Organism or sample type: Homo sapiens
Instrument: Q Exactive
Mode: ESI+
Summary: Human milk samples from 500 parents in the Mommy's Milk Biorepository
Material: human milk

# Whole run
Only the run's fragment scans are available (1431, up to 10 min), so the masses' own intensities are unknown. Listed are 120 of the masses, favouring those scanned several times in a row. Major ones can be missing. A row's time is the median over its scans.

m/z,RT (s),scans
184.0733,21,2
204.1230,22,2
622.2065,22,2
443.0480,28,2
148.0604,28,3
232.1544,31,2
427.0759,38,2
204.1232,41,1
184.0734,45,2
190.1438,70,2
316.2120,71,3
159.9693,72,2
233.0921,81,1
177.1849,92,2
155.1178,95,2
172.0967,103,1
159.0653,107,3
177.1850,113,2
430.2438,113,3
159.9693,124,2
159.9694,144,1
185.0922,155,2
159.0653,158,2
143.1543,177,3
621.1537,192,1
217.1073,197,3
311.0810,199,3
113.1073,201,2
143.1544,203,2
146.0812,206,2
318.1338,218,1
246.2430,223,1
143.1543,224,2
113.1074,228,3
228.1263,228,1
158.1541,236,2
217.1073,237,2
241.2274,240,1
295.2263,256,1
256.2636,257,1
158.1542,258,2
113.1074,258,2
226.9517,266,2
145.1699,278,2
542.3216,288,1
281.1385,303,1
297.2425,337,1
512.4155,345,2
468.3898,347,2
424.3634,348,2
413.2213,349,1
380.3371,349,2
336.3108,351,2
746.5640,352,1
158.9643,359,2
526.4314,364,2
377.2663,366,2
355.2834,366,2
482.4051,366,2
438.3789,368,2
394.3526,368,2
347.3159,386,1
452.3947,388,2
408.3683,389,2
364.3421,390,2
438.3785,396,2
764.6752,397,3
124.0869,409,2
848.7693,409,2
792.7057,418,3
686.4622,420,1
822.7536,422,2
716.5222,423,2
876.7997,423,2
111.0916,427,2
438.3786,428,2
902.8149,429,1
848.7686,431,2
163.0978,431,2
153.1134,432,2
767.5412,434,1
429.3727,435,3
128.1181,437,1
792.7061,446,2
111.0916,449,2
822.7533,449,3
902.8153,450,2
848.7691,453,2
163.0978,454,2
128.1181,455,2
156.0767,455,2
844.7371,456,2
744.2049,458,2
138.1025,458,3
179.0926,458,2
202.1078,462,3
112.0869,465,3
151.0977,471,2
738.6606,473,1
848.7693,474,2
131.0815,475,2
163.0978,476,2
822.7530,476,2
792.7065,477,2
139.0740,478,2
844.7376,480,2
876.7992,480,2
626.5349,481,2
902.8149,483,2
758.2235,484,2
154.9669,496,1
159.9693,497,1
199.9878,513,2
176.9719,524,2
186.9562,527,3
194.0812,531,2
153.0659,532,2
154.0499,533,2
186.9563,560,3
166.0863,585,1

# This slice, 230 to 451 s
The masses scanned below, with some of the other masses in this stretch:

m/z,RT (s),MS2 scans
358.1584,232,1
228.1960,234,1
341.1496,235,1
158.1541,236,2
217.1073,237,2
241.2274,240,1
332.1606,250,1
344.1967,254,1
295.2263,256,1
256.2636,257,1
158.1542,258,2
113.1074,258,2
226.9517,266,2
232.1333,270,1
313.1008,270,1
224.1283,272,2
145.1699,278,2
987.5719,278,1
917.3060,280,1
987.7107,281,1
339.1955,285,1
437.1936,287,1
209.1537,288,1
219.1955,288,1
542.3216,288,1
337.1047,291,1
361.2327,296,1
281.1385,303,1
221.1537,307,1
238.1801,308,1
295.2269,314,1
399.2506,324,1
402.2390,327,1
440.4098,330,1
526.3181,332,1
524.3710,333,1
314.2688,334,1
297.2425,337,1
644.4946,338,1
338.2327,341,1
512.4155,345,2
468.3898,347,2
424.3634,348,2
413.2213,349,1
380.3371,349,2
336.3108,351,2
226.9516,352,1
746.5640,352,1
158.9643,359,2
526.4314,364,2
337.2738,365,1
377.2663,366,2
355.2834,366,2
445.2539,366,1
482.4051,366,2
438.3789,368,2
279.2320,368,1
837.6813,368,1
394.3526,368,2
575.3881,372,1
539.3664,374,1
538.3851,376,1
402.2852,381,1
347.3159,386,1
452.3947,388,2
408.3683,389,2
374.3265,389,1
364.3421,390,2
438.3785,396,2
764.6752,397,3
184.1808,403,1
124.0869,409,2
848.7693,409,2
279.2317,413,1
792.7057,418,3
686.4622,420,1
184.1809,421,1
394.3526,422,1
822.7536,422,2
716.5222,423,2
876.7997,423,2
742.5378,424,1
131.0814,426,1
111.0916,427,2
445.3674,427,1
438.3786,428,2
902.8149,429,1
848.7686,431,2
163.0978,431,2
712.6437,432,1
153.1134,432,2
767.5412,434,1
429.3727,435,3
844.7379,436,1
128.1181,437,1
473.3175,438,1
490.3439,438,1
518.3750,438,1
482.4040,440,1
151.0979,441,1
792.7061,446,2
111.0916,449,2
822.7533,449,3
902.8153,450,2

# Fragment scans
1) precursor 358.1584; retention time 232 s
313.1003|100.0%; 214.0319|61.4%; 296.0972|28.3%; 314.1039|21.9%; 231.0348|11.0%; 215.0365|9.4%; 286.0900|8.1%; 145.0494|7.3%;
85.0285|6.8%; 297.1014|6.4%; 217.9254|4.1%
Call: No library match. Candidate ion formulas, none certain: C19H24N3O2S+, score 0.68. Top candidate: [M+H]+ of C19H23N3O2S. If C19H24N3O2S+: fragments: 313.1003 C17H17N2O2S+, 286.0900 C16H16NO2S+, 214.0319 C12H8NOS+, 85.0285 C4H5O2+. Neutral losses: C2H7N to 313.1003.

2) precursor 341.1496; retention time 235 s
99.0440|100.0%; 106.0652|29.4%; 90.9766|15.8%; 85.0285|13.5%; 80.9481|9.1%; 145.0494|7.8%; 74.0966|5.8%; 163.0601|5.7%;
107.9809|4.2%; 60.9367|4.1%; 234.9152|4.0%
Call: Best ion formula, uncertain: C19H21N2O4+. (p = 0.66).
Annotated peaks:
  74.0966 = C4H12N+
  85.0285 = C4H5O2+
  99.0440 = C5H7O2+
  106.0652 = C7H8N+
  145.0494 = C6H9O4+

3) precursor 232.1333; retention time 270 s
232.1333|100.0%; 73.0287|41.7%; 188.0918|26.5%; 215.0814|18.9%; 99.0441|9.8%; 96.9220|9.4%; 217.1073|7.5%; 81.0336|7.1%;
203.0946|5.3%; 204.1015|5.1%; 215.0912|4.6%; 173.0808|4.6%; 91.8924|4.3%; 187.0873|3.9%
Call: [M+H]+ of C14H17NO2, probably 7-Diethylamino-4-methylcoumarin, CCN(CC)c1ccc2c(C)cc(=O)oc2c1.

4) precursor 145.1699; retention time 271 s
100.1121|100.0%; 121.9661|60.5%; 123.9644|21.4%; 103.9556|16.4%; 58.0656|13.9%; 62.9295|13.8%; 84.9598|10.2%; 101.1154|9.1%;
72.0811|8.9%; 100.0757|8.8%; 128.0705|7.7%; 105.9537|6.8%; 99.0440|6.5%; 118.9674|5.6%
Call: Ion C8H21N2+, likely [M+H]+ of C8H20N2; structure open. Some main peaks are unassigned, so the spectrum may be mixed.

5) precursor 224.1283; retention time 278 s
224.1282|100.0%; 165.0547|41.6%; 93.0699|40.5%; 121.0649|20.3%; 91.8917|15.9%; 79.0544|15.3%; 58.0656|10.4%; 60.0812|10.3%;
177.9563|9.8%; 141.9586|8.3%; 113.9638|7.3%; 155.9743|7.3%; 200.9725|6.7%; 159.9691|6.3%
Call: Composition C12H18NO3+; not identified further. A better scan would help confirm this. (p = 0.98).
Annotated peaks:
  58.0656 = C3H8N+
  60.0812 = C3H10N+
  79.0544 = C6H7+
  93.0699 = C7H9+
  121.0649 = C8H9O+
  165.0547 = C9H9O3+ (loss of C3H9N)
  224.1282 = C12H18NO3+ precursor

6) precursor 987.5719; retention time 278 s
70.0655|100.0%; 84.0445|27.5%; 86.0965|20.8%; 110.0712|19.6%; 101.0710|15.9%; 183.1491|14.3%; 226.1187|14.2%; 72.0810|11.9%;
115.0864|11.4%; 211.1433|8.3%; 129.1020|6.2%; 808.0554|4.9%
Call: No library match. No formula scored well. Small ions: 129.1020 C6H13N2O+, 115.0864 C5H11N2O+, 110.0712 C5H8N3+, 101.0710 C4H9N2O+, 86.0965 C5H12N+, 84.0445 C4H6NO+, 72.0810 C4H10N+, 70.0655 C4H8N+.

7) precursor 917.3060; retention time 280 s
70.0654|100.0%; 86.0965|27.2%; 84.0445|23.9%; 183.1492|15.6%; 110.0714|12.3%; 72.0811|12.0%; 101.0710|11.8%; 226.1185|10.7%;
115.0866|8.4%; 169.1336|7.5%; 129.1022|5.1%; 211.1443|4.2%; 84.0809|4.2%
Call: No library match. No formula scored well. Small ions: 169.1336 C9H17N2O+, 129.1022 C6H13N2O+, 115.0866 C5H11N2O+, 110.0714 C5H8N3+, 101.0710 C4H9N2O+, 86.0965 C5H12N+, 84.0445 C4H6NO+, 72.0811 C4H10N+, 70.0654 C4H8N+.

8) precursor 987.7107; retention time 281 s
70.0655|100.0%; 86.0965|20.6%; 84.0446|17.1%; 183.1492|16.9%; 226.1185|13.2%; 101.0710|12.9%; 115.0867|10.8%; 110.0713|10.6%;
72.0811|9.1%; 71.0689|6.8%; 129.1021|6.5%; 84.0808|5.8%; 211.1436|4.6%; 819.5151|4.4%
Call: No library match. No formula scored well. Small ions: 129.1021 C6H13N2O+, 115.0867 C5H11N2O+, 110.0713 C5H8N3+, 101.0710 C4H9N2O+, 86.0965 C5H12N+, 84.0808 C5H10N+, 84.0446 C4H6NO+, 72.0811 C4H10N+, 70.0655 C4H8N+.

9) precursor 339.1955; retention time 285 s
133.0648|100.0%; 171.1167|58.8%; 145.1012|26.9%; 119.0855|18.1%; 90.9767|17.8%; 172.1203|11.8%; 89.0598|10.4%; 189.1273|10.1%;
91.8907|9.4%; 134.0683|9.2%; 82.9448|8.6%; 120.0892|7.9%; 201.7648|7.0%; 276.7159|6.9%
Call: Composition C22H27O3+; not identified further. (p = 0.98). Likely class: Benzene and substituted derivatives. A better scan would help confirm this.
Annotated peaks:
  119.0855 = C9H11+
  133.0648 = C9H9O+
  145.1012 = C11H13+
  171.1167 = C13H15+
  189.1273 = C13H17O+

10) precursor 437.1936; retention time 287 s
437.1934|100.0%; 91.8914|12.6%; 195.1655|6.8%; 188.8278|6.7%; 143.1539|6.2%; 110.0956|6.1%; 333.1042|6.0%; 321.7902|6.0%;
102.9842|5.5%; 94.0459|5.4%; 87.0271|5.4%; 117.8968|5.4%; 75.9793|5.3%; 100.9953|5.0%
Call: Composition C24H30NaO6+; not identified further. A better scan would help confirm this.

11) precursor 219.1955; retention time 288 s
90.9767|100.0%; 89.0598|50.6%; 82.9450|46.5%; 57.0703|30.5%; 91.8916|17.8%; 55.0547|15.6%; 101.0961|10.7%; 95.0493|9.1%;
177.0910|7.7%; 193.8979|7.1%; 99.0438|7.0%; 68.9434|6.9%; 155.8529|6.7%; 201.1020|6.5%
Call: Ion C12H27O3+, likely [M+H]+ of C12H26O3; structure open.

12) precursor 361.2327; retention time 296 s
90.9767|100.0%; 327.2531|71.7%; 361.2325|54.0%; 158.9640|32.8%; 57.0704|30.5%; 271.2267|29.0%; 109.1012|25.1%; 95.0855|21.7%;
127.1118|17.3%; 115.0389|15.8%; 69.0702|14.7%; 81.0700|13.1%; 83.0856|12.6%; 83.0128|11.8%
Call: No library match. No formula scored well. Small ions: 127.1118 C8H15O+, 115.0389 C5H7O3+, 109.1012 C8H13+, 95.0855 C7H11+, 83.0856 C6H11+, 83.0128 C4H3O2+, 81.0700 C6H9+, 69.0702 C5H9+, 57.0704 C4H9+.

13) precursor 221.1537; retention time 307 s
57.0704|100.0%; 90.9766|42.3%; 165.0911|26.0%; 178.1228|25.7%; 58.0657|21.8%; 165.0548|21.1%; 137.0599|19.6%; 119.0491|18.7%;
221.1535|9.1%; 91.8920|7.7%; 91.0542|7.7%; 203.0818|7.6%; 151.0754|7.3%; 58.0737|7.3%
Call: [M+H]+ of C14H20O2, probably 2,6-Di-tert-butyl-1,4-benzoquinone, CC(C)(C)C1=CC(=O)C=C(C(C)(C)C)C1=O. (p = 0.82).
Candidates for C14H20O2 [M+H]+, with the chance of each:
  2,6-Di-tert-butyl-1,4-benzoquinone, CC(C)(C)C1=CC(=O)C=C(C(C)(C)C)C1=O, p=82%
  CC(C)(C)C1=CC(=O)C(C(C)(C)C)=CC1=O, p=7%
  not listed, p=11%
Annotated peaks:
  57.0704 = C4H9+ (piece *C(C)(C)C)
  91.0542 = C7H7+
  119.0491 = C8H7O+
  137.0599 = C8H9O2+ (loss of C6H12)
  151.0754 = C9H11O2+ (loss of C5H10)
  165.0911 = C10H13O2+ (piece *C1=CC(=O)C=C(C(C)(C)C)C1=O)
  221.1535 = C14H21O2+ precursor

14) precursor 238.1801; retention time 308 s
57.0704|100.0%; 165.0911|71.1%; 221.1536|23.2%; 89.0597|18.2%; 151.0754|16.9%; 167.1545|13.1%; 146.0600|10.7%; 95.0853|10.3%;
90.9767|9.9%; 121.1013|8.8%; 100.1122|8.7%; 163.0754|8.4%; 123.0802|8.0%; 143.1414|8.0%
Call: Comes out with scan 13, and together they fit one molecule, C14H20O2, as [M+H]+ there and [M+NH4]+ here. [M+NH4]+ of C14H20O2; best candidate, uncertain: 2,6-Di-tert-butyl-1,4-benzoquinone, CC(C)(C)C1=CC(=O)C=C(C(C)(C)C)C1=O. (p = 0.61).
Candidates for C14H20O2 [M+NH4]+, with the chance of each:
  2,6-Di-tert-butyl-1,4-benzoquinone, CC(C)(C)C1=CC(=O)C=C(C(C)(C)C)C1=O, p=61%
  CC(C)(C)C1=CC(=O)C(C(C)(C)C)=CC1=O, p=12%
  not listed, p=27%
Annotated peaks:
  57.0704 = C4H9+
  95.0853 = C7H11+
  121.1013 = C9H13+
  123.0802 = C8H11O+
  151.0754 = C9H11O2+ (loss of C5H13N)
  165.0911 = C10H13O2+ (loss of C4H11N)
  221.1536 = C14H21O2+ (loss of NH3)

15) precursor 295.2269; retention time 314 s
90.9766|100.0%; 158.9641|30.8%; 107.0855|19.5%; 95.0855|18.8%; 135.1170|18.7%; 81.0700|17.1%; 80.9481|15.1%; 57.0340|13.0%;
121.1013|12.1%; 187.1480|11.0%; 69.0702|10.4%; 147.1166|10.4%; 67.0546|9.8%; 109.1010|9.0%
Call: Composition C18H31O3+; not identified further. A better scan would help confirm this. Some main peaks are unassigned, so the spectrum may be mixed.

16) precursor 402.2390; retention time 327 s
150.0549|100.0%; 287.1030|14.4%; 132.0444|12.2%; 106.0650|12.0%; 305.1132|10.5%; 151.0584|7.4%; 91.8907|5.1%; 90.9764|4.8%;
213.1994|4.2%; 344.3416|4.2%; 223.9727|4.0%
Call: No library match. Candidate ion formulas, none certain: C22H32N3O4+, score 0.35. Small ions: 106.0650 C7H8N+.

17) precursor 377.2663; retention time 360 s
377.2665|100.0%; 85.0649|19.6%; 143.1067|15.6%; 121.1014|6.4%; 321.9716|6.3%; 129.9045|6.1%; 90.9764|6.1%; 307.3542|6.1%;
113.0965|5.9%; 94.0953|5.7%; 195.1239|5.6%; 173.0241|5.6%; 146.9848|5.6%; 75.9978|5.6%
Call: Composition C21H38NaO4+; not identified further. Another ion of the same compound would help confirm this.

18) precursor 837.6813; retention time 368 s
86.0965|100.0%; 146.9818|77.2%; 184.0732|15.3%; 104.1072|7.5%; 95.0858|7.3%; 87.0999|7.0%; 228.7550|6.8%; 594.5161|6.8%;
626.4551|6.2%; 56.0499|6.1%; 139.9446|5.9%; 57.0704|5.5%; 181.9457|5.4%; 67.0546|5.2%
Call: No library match. No formula scored well. Small ions: 104.1072 C5H14NO+, 95.0858 C7H11+, 86.0965 C5H12N+, 67.0546 C5H7+, 56.0499 C3H6N+.

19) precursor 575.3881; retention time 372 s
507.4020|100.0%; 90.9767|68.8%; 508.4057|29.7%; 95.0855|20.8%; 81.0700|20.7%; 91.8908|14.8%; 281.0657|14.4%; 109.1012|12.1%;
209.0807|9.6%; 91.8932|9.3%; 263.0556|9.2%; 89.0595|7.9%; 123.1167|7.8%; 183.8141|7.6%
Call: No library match. No formula scored well. Small ions: 123.1167 C9H15+, 109.1012 C8H13+, 95.0855 C7H11+, 89.0595 C4H9O2+, 81.0700 C6H9+.

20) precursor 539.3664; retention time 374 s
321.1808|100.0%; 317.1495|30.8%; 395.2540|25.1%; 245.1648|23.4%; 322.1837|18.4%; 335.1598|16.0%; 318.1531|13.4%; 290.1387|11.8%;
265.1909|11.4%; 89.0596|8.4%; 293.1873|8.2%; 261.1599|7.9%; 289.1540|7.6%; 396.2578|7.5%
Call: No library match. No formula scored well. Small ions: 89.0596 C4H9O2+.

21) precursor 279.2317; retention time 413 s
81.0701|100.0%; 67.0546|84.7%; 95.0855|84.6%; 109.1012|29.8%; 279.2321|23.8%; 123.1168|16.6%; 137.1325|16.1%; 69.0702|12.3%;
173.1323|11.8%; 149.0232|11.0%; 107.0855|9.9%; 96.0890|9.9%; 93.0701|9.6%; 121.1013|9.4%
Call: Composition C18H31O2+; not identified further. (p = 1.00). Likely class: Fatty Acyls.
Annotated peaks:
  67.0546 = C5H7+
  69.0702 = C5H9+
  81.0701 = C6H9+
  93.0701 = C7H9+
  95.0855 = C7H11+
  107.0855 = C8H11+
  109.1012 = C8H13+
  121.1013 = C9H13+
  123.1168 = C9H15+
  137.1325 = C10H17+
  279.2321 = C18H31O2+ precursor

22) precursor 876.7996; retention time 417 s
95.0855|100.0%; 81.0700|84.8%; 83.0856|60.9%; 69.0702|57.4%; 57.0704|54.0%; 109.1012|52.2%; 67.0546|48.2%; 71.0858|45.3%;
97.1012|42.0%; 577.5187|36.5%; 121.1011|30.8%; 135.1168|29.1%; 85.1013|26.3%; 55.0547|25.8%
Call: triacylglycerol; TG 52:2; C55H102O6; [M+NH4]+.
Annotated peaks:
  55.0547 = C4H7+
  57.0704 = C4H9+
  67.0546 = C5H7+
  69.0702 = C5H9+
  71.0858 = C5H11+
  81.0700 = C6H9+
  83.0856 = C6H11+
  85.1013 = C6H13+
  95.0855 = C7H11+
  97.1012 = C7H13+
  109.1012 = C8H13+
  121.1011 = C9H13+
  135.1168 = C10H15+
  577.5187 = C37H69O4+

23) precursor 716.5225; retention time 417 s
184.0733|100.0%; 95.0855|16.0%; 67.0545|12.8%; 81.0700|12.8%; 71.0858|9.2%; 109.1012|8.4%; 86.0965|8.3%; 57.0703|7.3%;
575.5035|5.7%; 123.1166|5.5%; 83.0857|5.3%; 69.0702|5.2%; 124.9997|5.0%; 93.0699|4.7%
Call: Composition C39H75NO8P+; not identified further. (p = 0.99). Likely class: Glycerophospholipids.
Annotated peaks:
  57.0703 = C4H9+
  67.0545 = C5H7+
  69.0702 = C5H9+
  71.0858 = C5H11+
  81.0700 = C6H9+
  83.0857 = C6H11+
  86.0965 = C5H12N+
  93.0699 = C7H9+
  95.0855 = C7H11+
  109.1012 = C8H13+
  123.1166 = C9H15+
  124.9997 = C2H6O4P+
  184.0733 = C5H15NO4P+
  575.5035 = C37H67O4+

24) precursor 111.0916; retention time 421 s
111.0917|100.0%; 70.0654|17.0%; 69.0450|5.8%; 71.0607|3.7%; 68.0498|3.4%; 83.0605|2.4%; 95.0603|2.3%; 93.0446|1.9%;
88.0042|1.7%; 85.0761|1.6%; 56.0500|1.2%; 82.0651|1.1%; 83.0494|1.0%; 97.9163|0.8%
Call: Composition C6H11N2+; not identified further. (p = 1.00).
Annotated peaks:
  56.0500 = C3H6N+ (loss of C3H5N)
  68.0498 = C4H6N+ (loss of C2H5N)
  69.0450 = C3H5N2+ (loss of C3H6)
  70.0654 = C4H8N+ (loss of C2H3N)
  71.0607 = C3H7N2+ (loss of C3H4)
  82.0651 = C5H8N+ (loss of CH3N)
  83.0605 = C4H7N2+ (loss of C2H4)
  85.0761 = C4H9N2+ (loss of C2H2)
  95.0603 = C5H7N2+ (loss of CH4)
  111.0917 = C6H11N2+ precursor

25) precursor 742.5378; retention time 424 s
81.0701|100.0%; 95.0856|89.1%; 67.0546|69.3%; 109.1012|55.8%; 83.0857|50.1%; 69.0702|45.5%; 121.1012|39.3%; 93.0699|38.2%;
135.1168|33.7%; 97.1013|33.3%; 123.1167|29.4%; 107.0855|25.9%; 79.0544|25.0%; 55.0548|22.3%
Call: Composition C41H77NO8P+; not identified further. (p = 1.00). Likely class: Glycerophospholipids.
Annotated peaks:
  55.0548 = C4H7+
  67.0546 = C5H7+
  69.0702 = C5H9+
  79.0544 = C6H7+
  81.0701 = C6H9+
  83.0857 = C6H11+
  93.0699 = C7H9+
  95.0856 = C7H11+
  97.1013 = C7H13+
  107.0855 = C8H11+
  109.1012 = C8H13+
  121.1012 = C9H13+
  123.1167 = C9H15+
  135.1168 = C10H15+

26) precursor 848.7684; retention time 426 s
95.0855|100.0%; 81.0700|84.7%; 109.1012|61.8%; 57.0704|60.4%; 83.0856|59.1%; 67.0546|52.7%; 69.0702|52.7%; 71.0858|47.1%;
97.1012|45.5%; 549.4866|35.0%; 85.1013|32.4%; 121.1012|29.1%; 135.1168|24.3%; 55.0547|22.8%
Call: Composition C53H102NO6+; not identified further. (p = 0.91). Likely class: Glycerolipids.
Annotated peaks:
  55.0547 = C4H7+
  57.0704 = C4H9+
  67.0546 = C5H7+
  69.0702 = C5H9+
  71.0858 = C5H11+
  81.0700 = C6H9+
  83.0856 = C6H11+
  85.1013 = C6H13+
  95.0855 = C7H11+
  97.1012 = C7H13+
  109.1012 = C8H13+
  121.1012 = C9H13+
  135.1168 = C10H15+
  549.4866 = C35H65O4+

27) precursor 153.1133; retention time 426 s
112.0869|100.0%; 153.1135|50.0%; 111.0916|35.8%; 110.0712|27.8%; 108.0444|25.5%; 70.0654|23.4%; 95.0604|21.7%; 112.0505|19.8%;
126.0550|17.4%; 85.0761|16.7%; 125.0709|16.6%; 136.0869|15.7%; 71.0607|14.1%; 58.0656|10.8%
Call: Composition C7H13N4+; not identified further. (p = 0.99).
Annotated peaks:
  58.0656 = C3H8N+ (loss of C4H5N3)
  70.0654 = C4H8N+ (loss of C3H5N3)
  71.0607 = C3H7N2+ (loss of C4H6N2)
  85.0761 = C4H9N2+ (loss of C3H4N2)
  95.0604 = C5H7N2+ (loss of C2H6N2)
  110.0712 = C5H8N3+ (loss of C2H5N)
  111.0916 = C6H11N2+ (loss of CH2N2)
  112.0869 = C5H10N3+ (loss of C2H3N)
  136.0869 = C7H10N3+ (loss of NH3)
  153.1135 = C7H13N4+ precursor

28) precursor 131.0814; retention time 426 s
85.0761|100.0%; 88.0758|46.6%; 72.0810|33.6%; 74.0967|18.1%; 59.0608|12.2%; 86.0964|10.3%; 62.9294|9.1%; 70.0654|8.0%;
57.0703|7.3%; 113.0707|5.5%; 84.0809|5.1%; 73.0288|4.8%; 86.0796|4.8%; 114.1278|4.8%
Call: Ion C5H11N2O2+, likely [M+H]+ of C5H10N2O2; structure open. (p = 0.89).
Annotated peaks:
  57.0703 = C4H9+ (loss of CH2N2O2)
  59.0608 = C2H7N2+ (loss of C3H4O2)
  70.0654 = C4H8N+ (loss of CH3NO2)
  72.0810 = C4H10N+ (loss of CHNO2)
  73.0288 = C3H5O2+ (loss of C2H6N2)
  85.0761 = C4H9N2+ (loss of CH2O2)
  88.0758 = C4H10NO+ (loss of HNCO)
  113.0707 = C5H9N2O+ (loss of H2O)

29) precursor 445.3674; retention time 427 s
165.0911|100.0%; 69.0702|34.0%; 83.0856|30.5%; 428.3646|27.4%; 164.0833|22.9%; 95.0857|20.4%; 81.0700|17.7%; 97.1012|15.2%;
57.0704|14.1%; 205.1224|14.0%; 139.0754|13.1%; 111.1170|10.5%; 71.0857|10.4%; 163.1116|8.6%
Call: Composition C29H49O3+; not identified further. (p = 0.99). Likely class: Prenol lipids.
Annotated peaks:
  57.0704 = C4H9+
  69.0702 = C5H9+
  71.0857 = C5H11+
  81.0700 = C6H9+
  83.0856 = C6H11+
  95.0857 = C7H11+
  97.1012 = C7H13+
  111.1170 = C8H15+
  139.0754 = C8H11O2+
  163.1116 = C11H15O+
  164.0833 = C10H12O2+•
  165.0911 = C10H13O2+
  205.1224 = C13H17O2+
  428.3646 = C29H48O2+•

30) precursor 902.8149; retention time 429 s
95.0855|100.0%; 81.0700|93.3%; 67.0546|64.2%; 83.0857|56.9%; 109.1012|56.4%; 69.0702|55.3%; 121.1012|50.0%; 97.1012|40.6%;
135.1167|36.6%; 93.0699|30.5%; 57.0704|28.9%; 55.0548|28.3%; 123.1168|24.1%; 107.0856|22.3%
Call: Ion C57H108NO6+, likely [M+NH4]+ of C57H104O6; structure open. (p = 0.96). Likely class: Glycerolipids.
Annotated peaks:
  55.0548 = C4H7+
  57.0704 = C4H9+
  67.0546 = C5H7+
  69.0702 = C5H9+
  81.0700 = C6H9+
  83.0857 = C6H11+
  93.0699 = C7H9+
  95.0855 = C7H11+
  97.1012 = C7H13+
  107.0856 = C8H11+
  109.1012 = C8H13+
  121.1012 = C9H13+
  123.1168 = C9H15+
  135.1167 = C10H15+

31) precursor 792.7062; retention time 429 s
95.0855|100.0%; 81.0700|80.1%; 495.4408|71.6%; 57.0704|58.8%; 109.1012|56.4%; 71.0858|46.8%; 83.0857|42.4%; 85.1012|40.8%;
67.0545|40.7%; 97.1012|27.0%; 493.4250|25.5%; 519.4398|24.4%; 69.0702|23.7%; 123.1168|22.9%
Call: [M+NH4]+ of TG 46:2, C49H90O6 (rule-based lipid annotation).
Annotated peaks:
  57.0704 = C4H9+
  67.0545 = C5H7+
  69.0702 = C5H9+
  71.0858 = C5H11+
  81.0700 = C6H9+
  83.0857 = C6H11+
  85.1012 = C6H13+
  95.0855 = C7H11+
  97.1012 = C7H13+
  109.1012 = C8H13+
  123.1168 = C9H15+
  493.4250 = C31H57O4+
  495.4408 = C31H59O4+
  519.4398 = C33H59O4+

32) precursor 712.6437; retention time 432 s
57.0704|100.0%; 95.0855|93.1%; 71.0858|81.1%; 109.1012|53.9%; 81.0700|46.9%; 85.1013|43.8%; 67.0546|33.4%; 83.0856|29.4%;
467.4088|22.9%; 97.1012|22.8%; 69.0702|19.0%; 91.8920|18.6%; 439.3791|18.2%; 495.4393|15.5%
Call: Level 3: TG 40:0 | C43H82O6 | [M+NH4]+.
Annotated peaks:
  57.0704 = C4H9+
  67.0546 = C5H7+
  69.0702 = C5H9+
  71.0858 = C5H11+
  81.0700 = C6H9+
  83.0856 = C6H11+
  85.1013 = C6H13+
  95.0855 = C7H11+
  97.1012 = C7H13+
  109.1012 = C8H13+
  439.3791 = C27H51O4+
  467.4088 = C29H55O4+

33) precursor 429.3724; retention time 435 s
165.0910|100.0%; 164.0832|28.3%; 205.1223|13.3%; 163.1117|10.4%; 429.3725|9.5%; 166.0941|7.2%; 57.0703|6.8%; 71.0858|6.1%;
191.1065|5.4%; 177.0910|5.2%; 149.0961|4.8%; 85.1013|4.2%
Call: Composition C29H49O2+; not identified further. (p = 0.98). Likely class: Prenol lipids.
Candidates for C29H48O2 [M+H]+, with the chance of each:
  Cc1c(C)c2c(c(C)c1O)CCC(C)(C=CCC(C)CCCC(C)CCCC(C)C)O2, p=26%
  not listed, p=74%
Annotated peaks:
  57.0703 = C4H9+
  71.0858 = C5H11+
  85.1013 = C6H13+
  149.0961 = C10H13O+
  163.1117 = C11H15O+
  164.0832 = C10H12O2+•
  165.0910 = C10H13O2+
  177.0910 = C11H13O2+
  191.1065 = C12H15O2+
  205.1223 = C13H17O2+
  429.3725 = C29H49O2+ precursor

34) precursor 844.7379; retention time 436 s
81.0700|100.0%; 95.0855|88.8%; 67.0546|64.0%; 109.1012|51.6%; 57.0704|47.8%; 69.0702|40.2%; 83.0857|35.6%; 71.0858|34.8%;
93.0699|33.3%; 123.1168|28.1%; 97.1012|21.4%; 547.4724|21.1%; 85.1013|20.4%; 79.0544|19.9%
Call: Composition C51H99NNaO6+; not identified further. Another ion of the same compound would help confirm this. (p = 0.92).
Annotated peaks:
  57.0704 = C4H9+
  67.0546 = C5H7+
  69.0702 = C5H9+
  71.0858 = C5H11+
  79.0544 = C6H7+
  81.0700 = C6H9+
  83.0857 = C6H11+
  85.1013 = C6H13+
  93.0699 = C7H9+
  95.0855 = C7H11+
  97.1012 = C7H13+
  109.1012 = C8H13+
  123.1168 = C9H15+
  547.4724 = C35H63O4+

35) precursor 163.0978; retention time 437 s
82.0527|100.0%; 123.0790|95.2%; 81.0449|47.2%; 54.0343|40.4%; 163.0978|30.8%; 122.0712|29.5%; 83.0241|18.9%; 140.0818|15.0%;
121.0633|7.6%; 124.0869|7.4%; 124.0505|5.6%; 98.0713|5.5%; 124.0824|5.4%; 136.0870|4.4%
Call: Composition C8H11N4+; not identified further. (p = 1.00).
Annotated peaks:
  54.0343 = C3H4N+
  81.0449 = C4H5N2+ (loss of C4H6N2)
  98.0713 = C4H8N3+ (loss of C4H3N)
  122.0712 = C6H8N3+ (loss of C2H3N)
  123.0790 = C6H9N3+•
  124.0869 = C6H10N3+ (loss of C2HN)
  136.0870 = C7H10N3+ (loss of HCN)
  163.0978 = C8H11N4+ precursor

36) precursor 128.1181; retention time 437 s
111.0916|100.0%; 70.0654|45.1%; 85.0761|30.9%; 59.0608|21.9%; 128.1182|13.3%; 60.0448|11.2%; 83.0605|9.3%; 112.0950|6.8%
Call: Composition C6H14N3+; not identified further. (p = 1.00).
Candidates for C6H13N3 [M+H]+, with the chance of each:
  2-(2-methyl-4,5-dihydroimidazol-1-yl)ethanamine, CC1=NCCN1CCN, p=10%
  not listed, p=90%
Annotated peaks:
  59.0608 = C2H7N2+ (loss of C4H7N)
  70.0654 = C4H8N+ (loss of C2H6N2)
  83.0605 = C4H7N2+ (loss of C2H7N)
  85.0761 = C4H9N2+ (loss of C2H5N)
  111.0916 = C6H11N2+ (loss of NH3)
  128.1182 = C6H14N3+ precursor

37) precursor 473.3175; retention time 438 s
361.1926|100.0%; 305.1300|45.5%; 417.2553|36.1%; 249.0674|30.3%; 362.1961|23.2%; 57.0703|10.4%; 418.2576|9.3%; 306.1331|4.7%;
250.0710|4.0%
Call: Ion C29H46O3P+, likely [M+H]+ of C29H45O3P; structure open. (p = 0.93). Likely class: Benzene and substituted derivatives.
Candidates for C29H45O3P [M+H]+, with the chance of each:
  CC(C)(C)c1ccc(OP(C)(=O)Oc2ccc(C(C)(C)C)cc2C(C)(C)C)c(C(C)(C)C)c1, p=25%
  bis(2,4-ditert-butylphenyl) methyl phosphite, COP(Oc1ccc(C(C)(C)C)cc1C(C)(C)C)Oc1ccc(C(C)(C)C)cc1C(C)(C)C, p=14%
  Cc1cc(C(C)(C)C)c(OP(O)Oc2ccc(C(C)(C)C)cc2C(C)(C)C)c(C(C)(C)C)c1, p=11%
  not listed, p=50%
Annotated peaks:
  57.0703 = C4H9+
  249.0674 = C13H14O3P+
  305.1300 = C17H22O3P+
  361.1926 = C21H30O3P+
  417.2553 = C25H38O3P+ (loss of C4H8)

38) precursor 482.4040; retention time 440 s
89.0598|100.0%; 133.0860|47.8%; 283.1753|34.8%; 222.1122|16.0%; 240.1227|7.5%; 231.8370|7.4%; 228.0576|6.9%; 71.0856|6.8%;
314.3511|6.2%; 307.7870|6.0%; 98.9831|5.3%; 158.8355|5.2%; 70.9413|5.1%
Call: Ion C25H56NO7+, likely [M+NH4]+ of C25H52O7; structure open. (p = 0.95). Likely class: Organooxygen compounds.
Annotated peaks:
  71.0856 = C5H11+
  283.1753 = C12H27O7+

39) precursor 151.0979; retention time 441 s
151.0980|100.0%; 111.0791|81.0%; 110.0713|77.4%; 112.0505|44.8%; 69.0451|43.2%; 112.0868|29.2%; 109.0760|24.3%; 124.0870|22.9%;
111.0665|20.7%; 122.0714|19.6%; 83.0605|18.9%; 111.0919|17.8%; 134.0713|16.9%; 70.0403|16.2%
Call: Composition C7H11N4+; not identified further. (p = 0.99).
Annotated peaks:
  69.0451 = C3H5N2+ (loss of C4H6N2)
  83.0605 = C4H7N2+ (loss of C3H4N2)
  109.0760 = C6H9N2+ (loss of CH2N2)
  110.0713 = C5H8N3+ (loss of C2H3N)
  111.0665 = C4H7N4+ (loss of C3H4)
  111.0919 = C6H11N2+ (loss of CN2)
  112.0868 = C5H10N3+ (loss of C2HN)
  122.0714 = C6H8N3+ (loss of CH3N)
  124.0870 = C6H10N3+ (loss of HCN)
  134.0713 = C7H8N3+ (loss of NH3)
  151.0980 = C7H11N4+ precursor

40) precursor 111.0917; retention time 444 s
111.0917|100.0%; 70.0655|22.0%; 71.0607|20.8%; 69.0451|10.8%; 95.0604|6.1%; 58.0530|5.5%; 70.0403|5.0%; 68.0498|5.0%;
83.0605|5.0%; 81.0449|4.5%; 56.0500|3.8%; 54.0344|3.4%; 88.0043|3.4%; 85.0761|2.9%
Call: Composition C6H11N2+; not identified further. (p = 1.00).
Annotated peaks:
  54.0344 = C3H4N+ (loss of C3H7N)
  56.0500 = C3H6N+ (loss of C3H5N)
  68.0498 = C4H6N+ (loss of C2H5N)
  69.0451 = C3H5N2+ (loss of C3H6)
  70.0655 = C4H8N+ (loss of C2H3N)
  71.0607 = C3H7N2+ (loss of C3H4)
  81.0449 = C4H5N2+ (loss of C2H6)
  83.0605 = C4H7N2+ (loss of C2H4)
  85.0761 = C4H9N2+ (loss of C2H2)
  95.0604 = C5H7N2+ (loss of CH4)
  111.0917 = C6H11N2+ precursor

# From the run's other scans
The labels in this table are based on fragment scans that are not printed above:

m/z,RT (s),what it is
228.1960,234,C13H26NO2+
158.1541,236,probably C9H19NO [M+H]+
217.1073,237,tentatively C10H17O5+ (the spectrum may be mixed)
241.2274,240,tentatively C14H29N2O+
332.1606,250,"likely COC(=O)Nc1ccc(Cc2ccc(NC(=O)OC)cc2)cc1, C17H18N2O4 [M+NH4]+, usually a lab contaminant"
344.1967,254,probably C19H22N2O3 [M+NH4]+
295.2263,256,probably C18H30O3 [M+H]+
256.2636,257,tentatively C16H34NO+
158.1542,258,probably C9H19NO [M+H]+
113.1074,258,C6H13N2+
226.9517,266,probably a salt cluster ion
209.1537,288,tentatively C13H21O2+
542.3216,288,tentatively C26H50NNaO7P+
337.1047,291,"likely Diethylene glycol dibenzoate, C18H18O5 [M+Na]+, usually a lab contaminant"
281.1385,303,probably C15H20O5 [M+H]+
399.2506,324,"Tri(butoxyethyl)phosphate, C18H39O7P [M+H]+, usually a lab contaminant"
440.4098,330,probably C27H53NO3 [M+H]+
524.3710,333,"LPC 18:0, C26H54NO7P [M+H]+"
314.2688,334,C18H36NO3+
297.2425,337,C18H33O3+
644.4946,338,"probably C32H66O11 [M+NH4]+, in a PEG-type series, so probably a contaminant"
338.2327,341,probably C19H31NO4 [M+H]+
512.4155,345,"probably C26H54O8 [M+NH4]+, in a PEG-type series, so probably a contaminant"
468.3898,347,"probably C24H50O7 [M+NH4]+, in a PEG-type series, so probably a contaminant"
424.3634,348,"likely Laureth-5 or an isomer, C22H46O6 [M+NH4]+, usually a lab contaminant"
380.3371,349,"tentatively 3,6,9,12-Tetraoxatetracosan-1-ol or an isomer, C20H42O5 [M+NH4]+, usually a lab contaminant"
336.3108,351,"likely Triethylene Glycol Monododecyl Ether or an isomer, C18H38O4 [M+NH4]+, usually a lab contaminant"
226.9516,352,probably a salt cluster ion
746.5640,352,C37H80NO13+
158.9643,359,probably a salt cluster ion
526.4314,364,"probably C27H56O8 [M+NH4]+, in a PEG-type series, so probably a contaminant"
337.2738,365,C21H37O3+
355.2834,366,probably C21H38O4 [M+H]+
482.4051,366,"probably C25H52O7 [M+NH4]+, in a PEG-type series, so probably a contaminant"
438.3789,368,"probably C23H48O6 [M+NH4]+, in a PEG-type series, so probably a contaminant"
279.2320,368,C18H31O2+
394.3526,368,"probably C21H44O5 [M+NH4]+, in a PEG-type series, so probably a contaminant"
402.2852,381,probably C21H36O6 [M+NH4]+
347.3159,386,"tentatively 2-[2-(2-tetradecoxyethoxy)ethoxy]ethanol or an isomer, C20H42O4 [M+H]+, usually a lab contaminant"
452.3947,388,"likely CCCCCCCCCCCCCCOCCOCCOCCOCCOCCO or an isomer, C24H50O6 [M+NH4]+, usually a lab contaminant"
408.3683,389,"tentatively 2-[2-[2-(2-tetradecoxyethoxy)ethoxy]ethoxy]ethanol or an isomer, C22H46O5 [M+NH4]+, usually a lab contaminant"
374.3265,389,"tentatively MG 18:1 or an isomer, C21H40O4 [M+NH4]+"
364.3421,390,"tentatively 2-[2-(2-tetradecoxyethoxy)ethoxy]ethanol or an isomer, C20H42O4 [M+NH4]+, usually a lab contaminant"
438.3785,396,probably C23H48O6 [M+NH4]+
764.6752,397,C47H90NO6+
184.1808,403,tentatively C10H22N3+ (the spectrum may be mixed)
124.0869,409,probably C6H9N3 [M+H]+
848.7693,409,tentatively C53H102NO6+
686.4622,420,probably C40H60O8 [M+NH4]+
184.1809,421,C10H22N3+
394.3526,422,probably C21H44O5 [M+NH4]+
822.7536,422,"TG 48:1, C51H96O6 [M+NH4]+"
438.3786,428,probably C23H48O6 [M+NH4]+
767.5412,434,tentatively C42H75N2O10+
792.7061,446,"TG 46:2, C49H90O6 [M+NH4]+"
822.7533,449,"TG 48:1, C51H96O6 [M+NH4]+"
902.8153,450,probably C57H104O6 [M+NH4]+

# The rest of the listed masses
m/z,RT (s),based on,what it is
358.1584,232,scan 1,not assigned
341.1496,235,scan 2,tentatively C19H21N2O4+
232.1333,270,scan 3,"likely 7-Diethylamino-4-methylcoumarin, C14H17NO2 [M+H]+, usually a lab contaminant"
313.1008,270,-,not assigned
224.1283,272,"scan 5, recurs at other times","probably C12H18NO3+ (perhaps background, or a peak's tail)"
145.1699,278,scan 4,probably C8H20N2 [M+H]+ (the spectrum may be mixed)
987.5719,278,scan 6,not assigned
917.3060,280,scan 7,not assigned
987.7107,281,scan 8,not assigned
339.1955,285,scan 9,probably C22H27O3+
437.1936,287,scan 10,probably C24H30NaO6+
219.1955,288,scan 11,probably C12H26O3 [M+H]+
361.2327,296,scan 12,not assigned
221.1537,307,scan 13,"likely 2,6-Di-tert-butyl-1,4-benzoquinone, C14H20O2 [M+H]+, usually a lab contaminant"
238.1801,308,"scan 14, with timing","probably [M+NH4]+ of the molecule that gives 221.1537 (likely 2,6-Di-tert-butyl-1,4-benzoquinone), usually a lab contaminant"
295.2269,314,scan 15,probably C18H31O3+ (the spectrum may be mixed)
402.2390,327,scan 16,not assigned
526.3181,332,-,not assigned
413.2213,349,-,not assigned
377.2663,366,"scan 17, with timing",probably [M+Na]+ of the molecule that gives 355.2834 (C21H38O4)
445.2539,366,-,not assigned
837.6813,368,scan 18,not assigned
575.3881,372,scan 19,not assigned
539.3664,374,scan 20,not assigned
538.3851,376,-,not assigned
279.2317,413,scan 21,C18H31O2+
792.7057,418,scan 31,"TG 46:2, C49H90O6 [M+NH4]+"
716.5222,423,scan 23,C39H75NO8P+
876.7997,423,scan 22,"TG 52:2, C55H102O6 [M+NH4]+"
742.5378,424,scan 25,C41H77NO8P+
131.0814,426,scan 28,probably C5H10N2O2 [M+H]+
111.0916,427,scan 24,C6H11N2+
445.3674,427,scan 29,C29H49O3+
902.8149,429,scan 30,probably C57H104O6 [M+NH4]+
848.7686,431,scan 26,C53H102NO6+
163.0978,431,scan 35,C8H11N4+
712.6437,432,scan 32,"TG 40:0, C43H82O6 [M+NH4]+"
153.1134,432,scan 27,C7H13N4+
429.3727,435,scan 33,C29H49O2+
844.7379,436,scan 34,probably C51H99NNaO6+
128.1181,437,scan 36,C6H14N3+
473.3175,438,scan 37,probably C29H45O3P [M+H]+
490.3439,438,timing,probably [M+NH4]+ of the molecule that gives 473.3175 (C29H45O3P)
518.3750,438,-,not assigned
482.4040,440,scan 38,probably C25H52O7 [M+NH4]+
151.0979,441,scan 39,C7H11N4+
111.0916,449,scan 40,C6H11N2+

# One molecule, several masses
- At 307 s, 2 masses probably come from one molecule, likely 2,6-Di-tert-butyl-1,4-benzoquinone (C14H20O2), usually a lab contaminant: 221.1537 [M+H]+ and 238.1801 [M+NH4]+.
- At 366 s, 2 masses probably come from one molecule, C21H38O4: 355.2834 [M+H]+ and 377.2663 [M+Na]+.
- At 438 s, 2 masses probably come from one molecule, C29H45O3P: 473.3175 [M+H]+ and 490.3439 [M+NH4]+.